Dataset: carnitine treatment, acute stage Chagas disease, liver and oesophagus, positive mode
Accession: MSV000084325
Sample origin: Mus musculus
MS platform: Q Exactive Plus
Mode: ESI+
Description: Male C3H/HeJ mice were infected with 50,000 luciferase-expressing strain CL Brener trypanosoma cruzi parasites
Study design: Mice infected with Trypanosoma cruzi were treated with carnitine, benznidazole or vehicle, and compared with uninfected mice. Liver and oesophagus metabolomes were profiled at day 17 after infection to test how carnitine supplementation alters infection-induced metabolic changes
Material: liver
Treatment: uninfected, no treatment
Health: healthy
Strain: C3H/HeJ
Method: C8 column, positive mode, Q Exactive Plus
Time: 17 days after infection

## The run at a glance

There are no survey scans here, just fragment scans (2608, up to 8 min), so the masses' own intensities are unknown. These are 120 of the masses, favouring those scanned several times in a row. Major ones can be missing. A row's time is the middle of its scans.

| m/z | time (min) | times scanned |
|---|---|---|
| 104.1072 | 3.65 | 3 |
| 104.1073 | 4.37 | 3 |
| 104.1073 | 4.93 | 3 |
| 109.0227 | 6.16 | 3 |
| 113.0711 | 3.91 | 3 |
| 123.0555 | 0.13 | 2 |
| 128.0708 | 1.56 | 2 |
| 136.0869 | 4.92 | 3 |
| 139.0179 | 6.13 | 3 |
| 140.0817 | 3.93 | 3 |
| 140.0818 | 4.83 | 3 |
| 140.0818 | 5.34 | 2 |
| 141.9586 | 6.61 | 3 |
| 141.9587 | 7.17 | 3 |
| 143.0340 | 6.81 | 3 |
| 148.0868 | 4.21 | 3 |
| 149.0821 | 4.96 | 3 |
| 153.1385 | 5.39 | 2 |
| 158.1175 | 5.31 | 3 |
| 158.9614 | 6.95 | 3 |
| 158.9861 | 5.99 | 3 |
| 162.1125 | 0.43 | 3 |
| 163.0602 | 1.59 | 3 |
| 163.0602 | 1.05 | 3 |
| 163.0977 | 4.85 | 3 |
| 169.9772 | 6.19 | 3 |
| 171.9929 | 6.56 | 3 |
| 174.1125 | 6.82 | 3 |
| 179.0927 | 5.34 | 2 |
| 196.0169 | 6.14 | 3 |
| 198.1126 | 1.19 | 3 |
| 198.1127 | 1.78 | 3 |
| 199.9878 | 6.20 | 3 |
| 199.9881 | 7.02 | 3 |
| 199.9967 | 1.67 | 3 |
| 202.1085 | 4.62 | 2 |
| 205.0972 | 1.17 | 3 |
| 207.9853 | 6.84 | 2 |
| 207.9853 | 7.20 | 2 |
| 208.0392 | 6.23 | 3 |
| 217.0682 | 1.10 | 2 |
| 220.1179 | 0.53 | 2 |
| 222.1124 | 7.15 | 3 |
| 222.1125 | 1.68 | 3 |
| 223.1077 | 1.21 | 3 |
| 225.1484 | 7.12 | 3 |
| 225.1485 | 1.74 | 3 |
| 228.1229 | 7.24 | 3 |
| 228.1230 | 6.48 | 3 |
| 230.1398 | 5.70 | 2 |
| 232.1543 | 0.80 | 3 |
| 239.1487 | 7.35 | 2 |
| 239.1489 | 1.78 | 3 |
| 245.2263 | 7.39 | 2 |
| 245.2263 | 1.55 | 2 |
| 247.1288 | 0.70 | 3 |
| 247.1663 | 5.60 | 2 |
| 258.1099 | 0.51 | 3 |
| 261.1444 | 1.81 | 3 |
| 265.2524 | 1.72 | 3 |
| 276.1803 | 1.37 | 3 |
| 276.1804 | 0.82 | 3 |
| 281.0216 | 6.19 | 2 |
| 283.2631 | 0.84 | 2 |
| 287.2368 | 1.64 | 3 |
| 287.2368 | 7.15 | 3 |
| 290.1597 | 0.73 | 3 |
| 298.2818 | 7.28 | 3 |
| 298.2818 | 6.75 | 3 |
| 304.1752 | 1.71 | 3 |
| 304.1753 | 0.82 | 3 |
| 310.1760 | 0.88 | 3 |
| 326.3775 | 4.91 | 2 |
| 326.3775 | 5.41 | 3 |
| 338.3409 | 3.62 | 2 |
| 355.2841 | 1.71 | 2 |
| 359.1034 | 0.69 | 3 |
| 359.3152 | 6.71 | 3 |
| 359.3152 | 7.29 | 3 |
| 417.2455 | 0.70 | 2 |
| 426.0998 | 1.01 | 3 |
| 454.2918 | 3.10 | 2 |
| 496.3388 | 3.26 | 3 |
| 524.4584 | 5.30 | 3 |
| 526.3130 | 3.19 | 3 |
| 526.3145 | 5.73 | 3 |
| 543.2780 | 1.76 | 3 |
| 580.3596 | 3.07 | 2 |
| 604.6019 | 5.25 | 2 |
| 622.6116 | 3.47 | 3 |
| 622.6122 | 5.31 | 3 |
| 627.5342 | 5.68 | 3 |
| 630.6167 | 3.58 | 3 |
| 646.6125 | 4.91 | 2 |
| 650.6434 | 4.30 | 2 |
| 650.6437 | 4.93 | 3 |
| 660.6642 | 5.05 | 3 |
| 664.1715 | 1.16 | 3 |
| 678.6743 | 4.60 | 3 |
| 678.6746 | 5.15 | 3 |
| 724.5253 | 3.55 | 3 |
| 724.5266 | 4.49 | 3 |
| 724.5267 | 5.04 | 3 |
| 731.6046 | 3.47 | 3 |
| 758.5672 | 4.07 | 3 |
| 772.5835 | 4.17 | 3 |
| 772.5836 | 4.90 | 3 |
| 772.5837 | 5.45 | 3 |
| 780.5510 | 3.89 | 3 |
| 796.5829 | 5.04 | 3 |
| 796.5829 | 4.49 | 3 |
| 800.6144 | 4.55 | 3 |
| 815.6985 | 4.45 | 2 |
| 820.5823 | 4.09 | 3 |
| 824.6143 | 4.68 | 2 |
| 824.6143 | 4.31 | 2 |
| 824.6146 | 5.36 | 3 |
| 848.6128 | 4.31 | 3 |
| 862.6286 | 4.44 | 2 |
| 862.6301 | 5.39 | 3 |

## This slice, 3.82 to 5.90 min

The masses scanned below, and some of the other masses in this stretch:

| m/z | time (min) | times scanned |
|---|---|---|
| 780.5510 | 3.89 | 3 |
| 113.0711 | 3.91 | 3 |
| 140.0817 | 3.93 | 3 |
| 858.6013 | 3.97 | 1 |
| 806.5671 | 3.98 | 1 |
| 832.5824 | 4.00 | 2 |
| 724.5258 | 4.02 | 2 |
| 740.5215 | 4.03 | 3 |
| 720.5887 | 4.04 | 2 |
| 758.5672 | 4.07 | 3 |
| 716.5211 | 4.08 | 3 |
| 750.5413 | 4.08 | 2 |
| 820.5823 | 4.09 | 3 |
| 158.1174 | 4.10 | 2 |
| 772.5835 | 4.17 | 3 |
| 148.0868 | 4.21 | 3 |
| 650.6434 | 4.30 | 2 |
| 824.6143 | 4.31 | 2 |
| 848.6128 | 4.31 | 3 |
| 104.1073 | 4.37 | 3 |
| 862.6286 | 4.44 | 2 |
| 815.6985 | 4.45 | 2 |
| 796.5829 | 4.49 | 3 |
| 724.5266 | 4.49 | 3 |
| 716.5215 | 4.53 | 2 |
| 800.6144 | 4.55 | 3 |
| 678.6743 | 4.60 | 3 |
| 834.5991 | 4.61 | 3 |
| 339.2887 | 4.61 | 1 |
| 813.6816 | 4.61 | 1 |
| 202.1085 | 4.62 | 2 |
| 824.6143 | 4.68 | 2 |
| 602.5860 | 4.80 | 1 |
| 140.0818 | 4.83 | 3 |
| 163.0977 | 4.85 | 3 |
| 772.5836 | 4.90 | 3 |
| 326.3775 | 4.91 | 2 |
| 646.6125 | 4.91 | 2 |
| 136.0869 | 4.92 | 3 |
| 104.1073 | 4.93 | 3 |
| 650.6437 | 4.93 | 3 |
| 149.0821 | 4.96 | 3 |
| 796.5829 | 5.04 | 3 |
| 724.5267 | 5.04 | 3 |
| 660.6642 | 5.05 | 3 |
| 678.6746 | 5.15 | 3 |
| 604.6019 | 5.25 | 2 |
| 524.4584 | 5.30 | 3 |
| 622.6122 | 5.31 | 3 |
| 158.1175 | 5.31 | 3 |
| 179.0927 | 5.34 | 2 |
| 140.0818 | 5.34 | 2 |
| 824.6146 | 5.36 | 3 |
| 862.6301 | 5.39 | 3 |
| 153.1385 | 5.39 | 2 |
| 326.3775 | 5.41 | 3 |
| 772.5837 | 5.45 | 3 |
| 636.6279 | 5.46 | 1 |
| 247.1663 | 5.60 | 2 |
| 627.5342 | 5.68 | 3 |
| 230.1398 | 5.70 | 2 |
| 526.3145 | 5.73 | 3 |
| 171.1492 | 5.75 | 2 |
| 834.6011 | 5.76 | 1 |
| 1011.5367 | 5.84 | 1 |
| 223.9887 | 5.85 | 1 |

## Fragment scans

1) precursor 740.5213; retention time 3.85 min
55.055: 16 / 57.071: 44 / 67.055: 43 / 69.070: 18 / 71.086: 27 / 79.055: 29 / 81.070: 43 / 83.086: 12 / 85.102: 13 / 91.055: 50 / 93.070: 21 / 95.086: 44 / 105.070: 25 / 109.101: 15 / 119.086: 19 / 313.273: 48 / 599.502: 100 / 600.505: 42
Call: Lipid: PE 36:4 (C41H74NO8P, [M+H]+).
Assigned peaks:
- 55.055 C4H7+
- 57.071 C4H9+
- 67.055 C5H7+
- 69.070 C5H9+
- 71.086 C5H11+
- 79.055 C6H7+
- 81.070 C6H9+
- 83.086 C6H11+
- 85.102 C6H13+
- 91.055 C7H7+
- 93.070 C7H9+
- 95.086 C7H11+
- 105.070 C8H9+
- 109.101 C8H13+
- 119.086 C9H11+
- 313.273 C19H37O3+
- 599.502 C39H67O4+ (loss of C2H8NO4P)

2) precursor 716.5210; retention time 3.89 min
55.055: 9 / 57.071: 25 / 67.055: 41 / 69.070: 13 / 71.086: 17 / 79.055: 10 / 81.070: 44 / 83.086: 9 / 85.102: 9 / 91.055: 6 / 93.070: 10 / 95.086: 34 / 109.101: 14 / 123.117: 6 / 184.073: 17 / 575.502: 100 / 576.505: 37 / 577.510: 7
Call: The ion is C39H75NO8P+. Estimated probability 1.00. Class: Glycerophospholipids.
Assigned peaks:
- 55.055 C4H7+
- 57.071 C4H9+
- 67.055 C5H7+
- 69.070 C5H9+
- 71.086 C5H11+
- 79.055 C6H7+
- 81.070 C6H9+
- 83.086 C6H11+
- 85.102 C6H13+
- 91.055 C7H7+
- 93.070 C7H9+
- 95.086 C7H11+
- 109.101 C8H13+
- 123.117 C9H15+
- 184.073 C5H15NO4P+
- 575.502 C37H67O4+ (loss of C2H8NO4P)

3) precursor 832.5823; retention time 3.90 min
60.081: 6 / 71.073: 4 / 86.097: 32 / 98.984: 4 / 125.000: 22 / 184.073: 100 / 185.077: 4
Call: phosphatidylcholine; PC 40:7; C48H82NO8P; [M+H]+.
Assigned peaks:
- 60.081 C3H10N+
- 86.097 C5H12N+
- 125.000 C2H6O4P+
- 184.073 C5H15NO4P+

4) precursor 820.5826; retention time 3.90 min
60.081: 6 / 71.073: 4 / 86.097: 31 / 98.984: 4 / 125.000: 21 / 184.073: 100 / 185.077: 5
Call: The ion is C47H83NO8P+. Estimated probability 0.99. Class: Glycerophospholipids.
Assigned peaks:
- 60.081 C3H10N+
- 86.097 C5H12N+
- 125.000 C2H6O4P+
- 184.073 C5H15NO4P+

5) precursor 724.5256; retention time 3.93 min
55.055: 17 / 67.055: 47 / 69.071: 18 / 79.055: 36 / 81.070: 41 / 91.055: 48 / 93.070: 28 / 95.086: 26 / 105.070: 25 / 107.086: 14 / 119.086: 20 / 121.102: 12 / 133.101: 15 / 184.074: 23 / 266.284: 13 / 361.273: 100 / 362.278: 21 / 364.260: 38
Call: The ion is C41H75NO7P+. Estimated probability 1.00.
Assigned peaks:
- 55.055 C4H7+
- 67.055 C5H7+
- 69.071 C5H9+
- 79.055 C6H7+
- 81.070 C6H9+
- 91.055 C7H7+
- 93.070 C7H9+
- 95.086 C7H11+
- 105.070 C8H9+
- 107.086 C8H11+
- 119.086 C9H11+
- 121.102 C9H13+
- 133.101 C10H13+
- 184.074 C5H15NO4P+
- 266.284 C18H36N+
- 361.273 C23H37O3+
- 364.260 C18H39NO4P+

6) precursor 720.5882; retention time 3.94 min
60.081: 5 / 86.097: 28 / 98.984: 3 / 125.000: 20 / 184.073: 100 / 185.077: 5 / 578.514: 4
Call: Lipid: PC O-32:0 (C40H82NO7P, [M+H]+).
Assigned peaks:
- 60.081 C3H10N+
- 86.097 C5H12N+
- 125.000 C2H6O4P+
- 184.073 C5H15NO4P+

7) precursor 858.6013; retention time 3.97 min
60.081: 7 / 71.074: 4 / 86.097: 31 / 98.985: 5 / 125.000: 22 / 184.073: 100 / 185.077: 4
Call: Ion C50H85NO8P+, likely [M+H]+ of C50H84NO8P; structure open. Estimated probability 0.99.
Assigned peaks:
- 60.081 C3H10N+
- 86.097 C5H12N+
- 98.985 H4O4P+
- 125.000 C2H6O4P+
- 184.073 C5H15NO4P+

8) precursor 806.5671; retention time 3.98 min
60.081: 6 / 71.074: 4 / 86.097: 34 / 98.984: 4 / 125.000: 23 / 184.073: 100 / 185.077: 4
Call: Lipid: PC 38:6 (C46H80NO8P, [M+H]+).
Assigned peaks:
- 60.081 C3H10N+
- 86.097 C5H12N+
- 125.000 C2H6O4P+
- 184.073 C5H15NO4P+

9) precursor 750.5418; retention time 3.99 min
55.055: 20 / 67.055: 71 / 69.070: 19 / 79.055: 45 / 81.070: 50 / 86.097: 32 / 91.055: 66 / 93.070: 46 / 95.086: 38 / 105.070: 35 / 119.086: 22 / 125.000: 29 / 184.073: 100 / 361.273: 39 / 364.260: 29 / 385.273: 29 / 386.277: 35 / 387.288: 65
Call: The ion is C43H77NO7P+. Estimated probability 0.96.
Assigned peaks:
- 55.055 C4H7+
- 67.055 C5H7+
- 69.070 C5H9+
- 79.055 C6H7+
- 81.070 C6H9+
- 86.097 C5H12N+
- 91.055 C7H7+
- 93.070 C7H9+
- 95.086 C7H11+
- 105.070 C8H9+
- 119.086 C9H11+
- 125.000 C2H6O4P+
- 184.073 C5H15NO4P+
- 361.273 C23H37O3+
- 364.260 C18H39NO4P+
- 387.288 C25H39O3+

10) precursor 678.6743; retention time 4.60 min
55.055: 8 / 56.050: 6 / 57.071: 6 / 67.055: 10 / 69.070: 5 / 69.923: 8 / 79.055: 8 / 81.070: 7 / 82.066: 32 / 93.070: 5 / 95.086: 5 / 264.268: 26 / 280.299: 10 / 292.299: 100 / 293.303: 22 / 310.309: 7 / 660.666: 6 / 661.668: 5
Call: Ion C44H88NO3+, likely [M+H]+ of C44H87NO3; structure open. Estimated probability 0.95. Class: Sphingolipids.
Assigned peaks:
- 55.055 C4H7+
- 56.050 C3H6N+
- 57.071 C4H9+
- 67.055 C5H7+
- 69.070 C5H9+
- 79.055 C6H7+
- 81.070 C6H9+
- 82.066 C5H8N+
- 93.070 C7H9+
- 95.086 C7H11+
- 264.268 C18H34N+
- 280.299 C19H38N+
- 292.299 C20H38N+
- 310.309 C20H40NO+
- 660.666 C44H86NO2+ (loss of H2O)

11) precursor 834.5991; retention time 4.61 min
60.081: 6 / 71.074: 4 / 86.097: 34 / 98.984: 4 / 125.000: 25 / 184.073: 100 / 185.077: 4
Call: Level 3: PC 40:6 | C48H84NO8P | [M+H]+.
Assigned peaks:
- 60.081 C3H10N+
- 86.097 C5H12N+
- 125.000 C2H6O4P+
- 184.073 C5H15NO4P+

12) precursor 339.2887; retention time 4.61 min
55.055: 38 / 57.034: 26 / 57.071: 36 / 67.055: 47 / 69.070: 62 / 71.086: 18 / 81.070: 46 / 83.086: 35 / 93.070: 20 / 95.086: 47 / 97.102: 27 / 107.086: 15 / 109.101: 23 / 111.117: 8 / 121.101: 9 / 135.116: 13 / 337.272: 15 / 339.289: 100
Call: Ion C21H39O3+, likely [M+H-H2O]+ of C21H40O4; structure open. Estimated probability 0.98.
Assigned peaks:
- 55.055 C4H7+
- 57.034 C3H5O+
- 57.071 C4H9+
- 67.055 C5H7+
- 69.070 C5H9+
- 71.086 C5H11+
- 81.070 C6H9+
- 83.086 C6H11+
- 93.070 C7H9+
- 95.086 C7H11+
- 97.102 C7H13+
- 107.086 C8H11+
- 109.101 C8H13+
- 111.117 C8H15+
- 121.101 C9H13+
- 135.116 C10H15+
- 339.289 C21H39O3+ precursor

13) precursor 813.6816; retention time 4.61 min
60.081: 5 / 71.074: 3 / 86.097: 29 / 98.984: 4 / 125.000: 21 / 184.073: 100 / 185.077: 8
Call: Lipid: SM 42:2;O2 (C47H93N2O6P, [M+H]+).
Assigned peaks:
- 60.081 C3H10N+
- 86.097 C5H12N+
- 125.000 C2H6O4P+
- 184.073 C5H15NO4P+

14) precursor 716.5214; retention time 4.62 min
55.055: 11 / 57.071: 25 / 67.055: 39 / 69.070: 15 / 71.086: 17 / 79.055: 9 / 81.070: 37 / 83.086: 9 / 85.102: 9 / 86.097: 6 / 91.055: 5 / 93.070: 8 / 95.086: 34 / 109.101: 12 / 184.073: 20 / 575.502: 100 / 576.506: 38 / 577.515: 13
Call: The ion is C39H75NO8P+. Estimated probability 1.00.
Assigned peaks:
- 55.055 C4H7+
- 57.071 C4H9+
- 67.055 C5H7+
- 69.070 C5H9+
- 71.086 C5H11+
- 79.055 C6H7+
- 81.070 C6H9+
- 83.086 C6H11+
- 85.102 C6H13+
- 86.097 C5H12N+
- 91.055 C7H7+
- 93.070 C7H9+
- 95.086 C7H11+
- 109.101 C8H13+
- 184.073 C5H15NO4P+
- 575.502 C37H67O4+ (loss of C2H8NO4P)

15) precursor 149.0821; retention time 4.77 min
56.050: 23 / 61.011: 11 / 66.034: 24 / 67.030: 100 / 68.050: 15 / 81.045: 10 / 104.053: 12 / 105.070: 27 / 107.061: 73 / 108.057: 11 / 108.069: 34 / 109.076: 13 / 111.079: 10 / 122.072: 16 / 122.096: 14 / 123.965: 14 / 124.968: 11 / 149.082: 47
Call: The ion is C7H9N4+. Estimated probability 0.97.
Assigned peaks:
- 56.050 C3H6N+ (loss of C4H3N3)
- 66.034 C4H4N+ (loss of C3H5N3)
- 67.030 C3H3N2+ (loss of C4H6N2)
- 68.050 C4H6N+ (loss of C3H3N3)
- 81.045 C4H5N2+ (loss of C3H4N2)
- 107.061 C6H7N2+ (loss of CH2N2)
- 108.069 C6H8N2+•
- 109.076 C6H9N2+ (loss of CN2)
- 122.072 C6H8N3+ (loss of HCN)
- 149.082 C7H9N4+ precursor

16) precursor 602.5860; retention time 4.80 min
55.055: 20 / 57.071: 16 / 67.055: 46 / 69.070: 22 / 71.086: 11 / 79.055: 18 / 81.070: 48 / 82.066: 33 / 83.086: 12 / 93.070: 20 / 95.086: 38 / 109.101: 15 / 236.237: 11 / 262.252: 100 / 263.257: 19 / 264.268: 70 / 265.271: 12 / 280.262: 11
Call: The ion is C40H76NO2+. Estimated probability 1.00.
Assigned peaks:
- 55.055 C4H7+
- 57.071 C4H9+
- 67.055 C5H7+
- 69.070 C5H9+
- 71.086 C5H11+
- 79.055 C6H7+
- 81.070 C6H9+
- 82.066 C5H8N+
- 83.086 C6H11+
- 93.070 C7H9+
- 95.086 C7H11+
- 109.101 C8H13+
- 236.237 C16H30N+
- 262.252 C18H32N+
- 264.268 C18H34N+

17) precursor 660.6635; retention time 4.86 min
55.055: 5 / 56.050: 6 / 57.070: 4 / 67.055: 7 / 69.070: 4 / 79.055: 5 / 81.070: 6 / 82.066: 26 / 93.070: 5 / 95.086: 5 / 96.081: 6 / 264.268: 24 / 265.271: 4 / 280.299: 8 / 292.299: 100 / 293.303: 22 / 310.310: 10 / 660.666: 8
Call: The ion is C44H86NO2+. Estimated probability 0.99.
Assigned peaks:
- 55.055 C4H7+
- 56.050 C3H6N+
- 67.055 C5H7+
- 79.055 C6H7+
- 81.070 C6H9+
- 82.066 C5H8N+
- 93.070 C7H9+
- 95.086 C7H11+
- 96.081 C6H10N+
- 264.268 C18H34N+
- 280.299 C19H38N+
- 292.299 C20H38N+
- 310.310 C20H40NO+
- 660.666 C44H86NO2+ precursor

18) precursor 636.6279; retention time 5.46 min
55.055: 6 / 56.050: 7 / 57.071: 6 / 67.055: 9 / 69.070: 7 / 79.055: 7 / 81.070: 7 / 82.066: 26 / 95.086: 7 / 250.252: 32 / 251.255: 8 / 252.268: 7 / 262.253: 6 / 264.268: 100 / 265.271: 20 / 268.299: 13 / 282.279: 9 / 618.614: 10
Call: Cer 41:1;O2, C41H81NO3, [M+H]+; ceramide by its class-specific fragments.
Assigned peaks:
- 55.055 C4H7+
- 56.050 C3H6N+
- 57.071 C4H9+
- 67.055 C5H7+
- 69.070 C5H9+
- 79.055 C6H7+
- 81.070 C6H9+
- 82.066 C5H8N+
- 95.086 C7H11+
- 250.252 C17H32N+
- 252.268 C17H34N+
- 262.253 C18H32N+
- 264.268 C18H34N+
- 268.299 C18H38N+
- 282.279 C18H36NO+

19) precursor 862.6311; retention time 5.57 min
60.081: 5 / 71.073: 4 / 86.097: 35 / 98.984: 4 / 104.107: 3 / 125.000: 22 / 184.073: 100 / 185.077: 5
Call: Ion C50H89NO8P+, likely [M+H]+ of C50H88NO8P; structure open. Estimated probability 0.93. Class: Glycerophospholipids.
Assigned peaks:
- 60.081 C3H10N+
- 86.097 C5H12N+
- 125.000 C2H6O4P+
- 184.073 C5H15NO4P+

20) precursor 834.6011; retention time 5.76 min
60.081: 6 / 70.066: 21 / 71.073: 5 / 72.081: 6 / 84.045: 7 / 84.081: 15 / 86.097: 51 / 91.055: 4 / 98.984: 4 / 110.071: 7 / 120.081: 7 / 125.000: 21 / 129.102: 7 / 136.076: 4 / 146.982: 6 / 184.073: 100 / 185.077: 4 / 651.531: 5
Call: Ion C48H85NO8P+, likely [M+H]+ of C48H84NO8P; structure open. Estimated probability 0.95.
Assigned peaks:
- 60.081 C3H10N+
- 70.066 C4H8N+
- 72.081 C4H10N+
- 84.045 C4H6NO+
- 84.081 C5H10N+
- 86.097 C5H12N+
- 91.055 C7H7+
- 98.984 H4O4P+
- 120.081 C8H10N+
- 125.000 C2H6O4P+
- 136.076 C8H10NO+
- 184.073 C5H15NO4P+

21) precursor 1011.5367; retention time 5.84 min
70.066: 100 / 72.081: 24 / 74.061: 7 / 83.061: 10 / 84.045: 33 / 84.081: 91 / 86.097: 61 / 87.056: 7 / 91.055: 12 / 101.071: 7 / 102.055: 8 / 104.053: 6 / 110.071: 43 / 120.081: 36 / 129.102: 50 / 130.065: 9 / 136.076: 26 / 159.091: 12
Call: Low-mass fragments fit 159.091 C10H11N2+, 130.065 C9H8N+, 120.081 C8H10N+, 110.071 C5H8N3+, 102.055 C4H8NO2+, 101.071 C4H9N2O+, 91.055 C7H7+, 87.056 C3H7N2O+, 86.097 C5H12N+, 84.081 C5H10N+, 84.045 C4H6NO+, 83.061 C4H7N2+, 74.061 C3H8NO+, 72.081 C4H10N+, 70.066 C4H8N+.

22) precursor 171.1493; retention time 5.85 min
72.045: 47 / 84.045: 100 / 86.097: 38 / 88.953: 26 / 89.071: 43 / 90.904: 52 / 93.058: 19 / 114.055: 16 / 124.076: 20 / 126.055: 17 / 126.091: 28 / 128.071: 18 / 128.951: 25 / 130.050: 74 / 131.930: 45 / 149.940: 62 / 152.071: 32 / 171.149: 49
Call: The ion is C9H19N2O+. A better scan would help confirm this.

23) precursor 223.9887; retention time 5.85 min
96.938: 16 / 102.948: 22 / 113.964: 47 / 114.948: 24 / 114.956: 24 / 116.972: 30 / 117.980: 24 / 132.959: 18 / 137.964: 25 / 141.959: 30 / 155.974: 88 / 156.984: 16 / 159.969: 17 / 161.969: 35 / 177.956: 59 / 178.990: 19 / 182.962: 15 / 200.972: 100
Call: Likely inorganic or metal-containing ion. Estimated probability 0.65.

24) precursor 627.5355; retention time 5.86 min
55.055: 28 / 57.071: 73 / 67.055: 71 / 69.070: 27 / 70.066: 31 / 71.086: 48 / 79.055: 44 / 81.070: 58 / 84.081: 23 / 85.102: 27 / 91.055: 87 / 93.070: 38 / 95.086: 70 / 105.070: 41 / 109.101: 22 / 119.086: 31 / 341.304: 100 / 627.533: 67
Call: Low-mass fragments fit 119.086 C9H11+, 109.101 C8H13+, 105.070 C8H9+, 95.086 C7H11+, 93.070 C7H9+, 91.055 C7H7+, 85.102 C6H13+, 84.081 C5H10N+, 81.070 C6H9+, 79.055 C6H7+, 71.086 C5H11+, 70.066 C4H8N+, 69.070 C5H9+, 67.055 C5H7+, 57.071 C4H9+, 55.055 C4H7+.

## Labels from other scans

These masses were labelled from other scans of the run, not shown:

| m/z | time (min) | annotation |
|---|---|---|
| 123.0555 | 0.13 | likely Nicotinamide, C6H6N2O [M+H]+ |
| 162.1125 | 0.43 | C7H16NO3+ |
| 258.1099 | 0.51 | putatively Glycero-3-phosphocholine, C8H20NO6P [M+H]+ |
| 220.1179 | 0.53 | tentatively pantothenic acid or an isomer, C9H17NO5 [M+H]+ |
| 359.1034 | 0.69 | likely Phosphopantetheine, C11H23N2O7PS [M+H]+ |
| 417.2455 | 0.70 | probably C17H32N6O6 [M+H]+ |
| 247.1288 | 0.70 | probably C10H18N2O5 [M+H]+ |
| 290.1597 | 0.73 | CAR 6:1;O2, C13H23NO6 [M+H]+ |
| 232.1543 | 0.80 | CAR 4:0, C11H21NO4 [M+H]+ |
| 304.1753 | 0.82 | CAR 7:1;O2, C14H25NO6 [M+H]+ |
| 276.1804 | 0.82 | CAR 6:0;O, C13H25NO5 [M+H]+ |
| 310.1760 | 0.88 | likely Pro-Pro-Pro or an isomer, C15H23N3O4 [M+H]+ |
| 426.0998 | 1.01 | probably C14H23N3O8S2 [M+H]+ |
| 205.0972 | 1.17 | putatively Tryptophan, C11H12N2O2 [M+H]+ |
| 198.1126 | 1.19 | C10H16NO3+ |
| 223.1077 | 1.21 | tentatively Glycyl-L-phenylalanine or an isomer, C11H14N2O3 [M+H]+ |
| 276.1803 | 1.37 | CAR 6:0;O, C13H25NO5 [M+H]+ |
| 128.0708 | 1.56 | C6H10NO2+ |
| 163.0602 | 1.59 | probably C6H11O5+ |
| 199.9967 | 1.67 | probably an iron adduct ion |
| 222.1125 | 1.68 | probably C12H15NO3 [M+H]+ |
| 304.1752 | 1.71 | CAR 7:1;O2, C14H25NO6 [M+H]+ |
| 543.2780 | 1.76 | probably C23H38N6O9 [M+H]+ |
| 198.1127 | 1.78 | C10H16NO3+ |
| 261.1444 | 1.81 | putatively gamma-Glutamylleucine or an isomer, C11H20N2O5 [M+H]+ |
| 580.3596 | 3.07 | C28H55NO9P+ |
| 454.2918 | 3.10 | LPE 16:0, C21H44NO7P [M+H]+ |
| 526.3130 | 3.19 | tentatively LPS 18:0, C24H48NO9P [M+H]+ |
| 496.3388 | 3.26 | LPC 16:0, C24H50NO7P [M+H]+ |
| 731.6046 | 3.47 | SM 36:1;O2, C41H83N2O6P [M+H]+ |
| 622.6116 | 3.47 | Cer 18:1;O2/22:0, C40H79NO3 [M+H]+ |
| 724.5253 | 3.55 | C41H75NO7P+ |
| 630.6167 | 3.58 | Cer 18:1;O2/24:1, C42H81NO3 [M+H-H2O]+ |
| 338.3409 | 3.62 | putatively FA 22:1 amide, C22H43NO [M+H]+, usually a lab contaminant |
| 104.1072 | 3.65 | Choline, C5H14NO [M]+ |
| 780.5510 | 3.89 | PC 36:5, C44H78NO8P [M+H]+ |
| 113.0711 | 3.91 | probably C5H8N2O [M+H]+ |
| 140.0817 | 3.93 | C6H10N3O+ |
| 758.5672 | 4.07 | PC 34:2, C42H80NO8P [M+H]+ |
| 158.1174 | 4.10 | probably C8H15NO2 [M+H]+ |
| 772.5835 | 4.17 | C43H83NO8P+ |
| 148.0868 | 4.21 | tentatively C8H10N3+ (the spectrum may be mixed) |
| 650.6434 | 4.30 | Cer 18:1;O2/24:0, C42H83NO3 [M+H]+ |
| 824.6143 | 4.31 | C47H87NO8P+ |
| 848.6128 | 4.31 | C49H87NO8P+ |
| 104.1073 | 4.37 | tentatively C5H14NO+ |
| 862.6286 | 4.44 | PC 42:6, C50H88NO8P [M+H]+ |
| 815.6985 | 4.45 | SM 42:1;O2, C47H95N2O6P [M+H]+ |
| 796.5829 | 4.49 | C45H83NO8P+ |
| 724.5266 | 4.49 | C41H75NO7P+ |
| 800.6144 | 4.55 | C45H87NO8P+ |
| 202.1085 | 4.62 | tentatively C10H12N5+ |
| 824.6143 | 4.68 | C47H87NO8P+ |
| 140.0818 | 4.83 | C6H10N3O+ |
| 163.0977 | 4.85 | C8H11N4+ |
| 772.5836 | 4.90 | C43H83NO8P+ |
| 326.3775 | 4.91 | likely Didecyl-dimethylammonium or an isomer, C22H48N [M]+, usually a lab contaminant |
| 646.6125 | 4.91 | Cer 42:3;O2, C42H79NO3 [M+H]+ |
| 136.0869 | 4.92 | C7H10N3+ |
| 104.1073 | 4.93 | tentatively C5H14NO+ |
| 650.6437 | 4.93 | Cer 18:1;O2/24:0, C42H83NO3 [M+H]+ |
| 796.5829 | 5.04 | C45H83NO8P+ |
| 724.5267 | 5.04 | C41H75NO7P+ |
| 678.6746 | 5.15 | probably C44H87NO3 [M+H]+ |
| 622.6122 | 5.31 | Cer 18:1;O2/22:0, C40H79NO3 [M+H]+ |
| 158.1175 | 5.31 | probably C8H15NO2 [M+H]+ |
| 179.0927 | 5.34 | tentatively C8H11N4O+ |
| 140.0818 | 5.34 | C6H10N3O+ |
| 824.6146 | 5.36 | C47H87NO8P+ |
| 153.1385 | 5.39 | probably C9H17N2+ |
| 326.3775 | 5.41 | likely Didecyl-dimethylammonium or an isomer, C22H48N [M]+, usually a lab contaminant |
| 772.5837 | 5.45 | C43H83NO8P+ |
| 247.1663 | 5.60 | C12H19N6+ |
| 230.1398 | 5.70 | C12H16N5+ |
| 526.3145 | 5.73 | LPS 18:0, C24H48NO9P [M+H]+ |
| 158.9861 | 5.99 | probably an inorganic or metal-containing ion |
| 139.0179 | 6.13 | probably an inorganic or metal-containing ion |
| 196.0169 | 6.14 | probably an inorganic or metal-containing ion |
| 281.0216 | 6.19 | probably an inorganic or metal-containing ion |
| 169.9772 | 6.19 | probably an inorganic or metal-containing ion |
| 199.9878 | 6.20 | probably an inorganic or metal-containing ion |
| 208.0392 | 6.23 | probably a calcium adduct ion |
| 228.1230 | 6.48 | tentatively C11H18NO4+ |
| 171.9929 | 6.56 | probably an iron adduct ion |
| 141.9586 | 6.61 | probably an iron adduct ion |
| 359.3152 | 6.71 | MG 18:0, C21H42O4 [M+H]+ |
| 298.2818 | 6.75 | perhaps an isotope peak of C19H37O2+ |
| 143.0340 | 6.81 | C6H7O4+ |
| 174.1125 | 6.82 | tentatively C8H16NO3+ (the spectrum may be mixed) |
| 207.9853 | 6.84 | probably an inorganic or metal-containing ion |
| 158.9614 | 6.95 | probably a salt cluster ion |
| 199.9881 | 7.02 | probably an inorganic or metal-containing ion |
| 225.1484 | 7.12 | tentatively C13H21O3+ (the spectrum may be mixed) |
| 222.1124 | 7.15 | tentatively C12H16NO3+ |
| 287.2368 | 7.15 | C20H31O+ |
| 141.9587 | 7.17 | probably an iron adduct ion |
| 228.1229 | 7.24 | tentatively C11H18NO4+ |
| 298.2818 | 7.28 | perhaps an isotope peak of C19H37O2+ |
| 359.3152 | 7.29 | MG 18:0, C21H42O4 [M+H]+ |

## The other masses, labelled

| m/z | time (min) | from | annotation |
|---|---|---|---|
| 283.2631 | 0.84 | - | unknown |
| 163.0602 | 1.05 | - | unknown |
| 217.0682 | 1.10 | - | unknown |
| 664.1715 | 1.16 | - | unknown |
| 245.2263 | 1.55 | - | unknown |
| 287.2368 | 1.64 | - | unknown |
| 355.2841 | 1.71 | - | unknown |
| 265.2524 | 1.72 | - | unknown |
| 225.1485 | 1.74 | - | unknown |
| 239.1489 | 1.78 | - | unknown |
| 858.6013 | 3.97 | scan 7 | probably C50H84NO8P [M+H]+ |
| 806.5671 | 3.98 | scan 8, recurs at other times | PC 38:6, C46H80NO8P [M+H]+ (perhaps background, or a peak's tail) |
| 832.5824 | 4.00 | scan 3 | PC 40:7, C48H82NO8P [M+H]+ |
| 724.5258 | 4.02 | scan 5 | C41H75NO7P+ |
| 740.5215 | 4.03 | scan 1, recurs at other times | PE 36:4, C41H74NO8P [M+H]+ (perhaps background, or a peak's tail) |
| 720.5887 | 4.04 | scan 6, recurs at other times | PC O-32:0, C40H82NO7P [M+H]+ (perhaps background, or a peak's tail) |
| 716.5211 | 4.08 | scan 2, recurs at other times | C39H75NO8P+ (perhaps background, or a peak's tail) |
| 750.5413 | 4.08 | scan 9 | C43H77NO7P+ |
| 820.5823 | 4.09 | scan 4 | C47H83NO8P+ |
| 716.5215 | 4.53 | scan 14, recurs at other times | C39H75NO8P+ (perhaps background, or a peak's tail) |
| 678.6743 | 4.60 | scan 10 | probably C44H87NO3 [M+H]+ |
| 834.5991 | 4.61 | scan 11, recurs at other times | PC 40:6, C48H84NO8P [M+H]+ (perhaps background, or a peak's tail) |
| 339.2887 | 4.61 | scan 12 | probably C21H40O4 [M+H-H2O]+ |
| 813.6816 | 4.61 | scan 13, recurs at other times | SM 42:2;O2, C47H93N2O6P [M+H]+ (perhaps background, or a peak's tail) |
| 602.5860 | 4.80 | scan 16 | C40H76NO2+ |
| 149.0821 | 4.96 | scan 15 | C7H9N4+ |
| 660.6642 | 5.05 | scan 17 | C44H86NO2+ |
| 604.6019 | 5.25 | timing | probably [M+H-H2O]+ of the molecule that gives 622.6122 (Cer 18:1;O2/22:0) |
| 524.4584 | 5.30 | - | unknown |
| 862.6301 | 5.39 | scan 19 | probably C50H88NO8P [M+H]+ |
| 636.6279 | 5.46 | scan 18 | Cer 41:1;O2, C41H81NO3 [M+H]+ |
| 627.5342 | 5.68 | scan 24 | unknown |
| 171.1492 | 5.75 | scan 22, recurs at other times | probably C9H19N2O+ (perhaps background, or a peak's tail) |
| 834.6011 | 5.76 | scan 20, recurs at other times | probably C48H84NO8P [M+H]+ (perhaps background, or a peak's tail) |
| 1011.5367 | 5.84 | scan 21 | unknown |
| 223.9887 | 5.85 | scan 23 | probably an inorganic or metal-containing ion |
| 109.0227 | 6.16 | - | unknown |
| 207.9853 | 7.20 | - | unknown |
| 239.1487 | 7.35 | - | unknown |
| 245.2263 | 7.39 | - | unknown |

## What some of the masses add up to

- At 5.31 min, 2 masses probably come from one molecule, Cer 18:1;O2/22:0 (C40H79NO3): 622.6122 [M+H]+ and 604.6019 [M+H-H2O]+.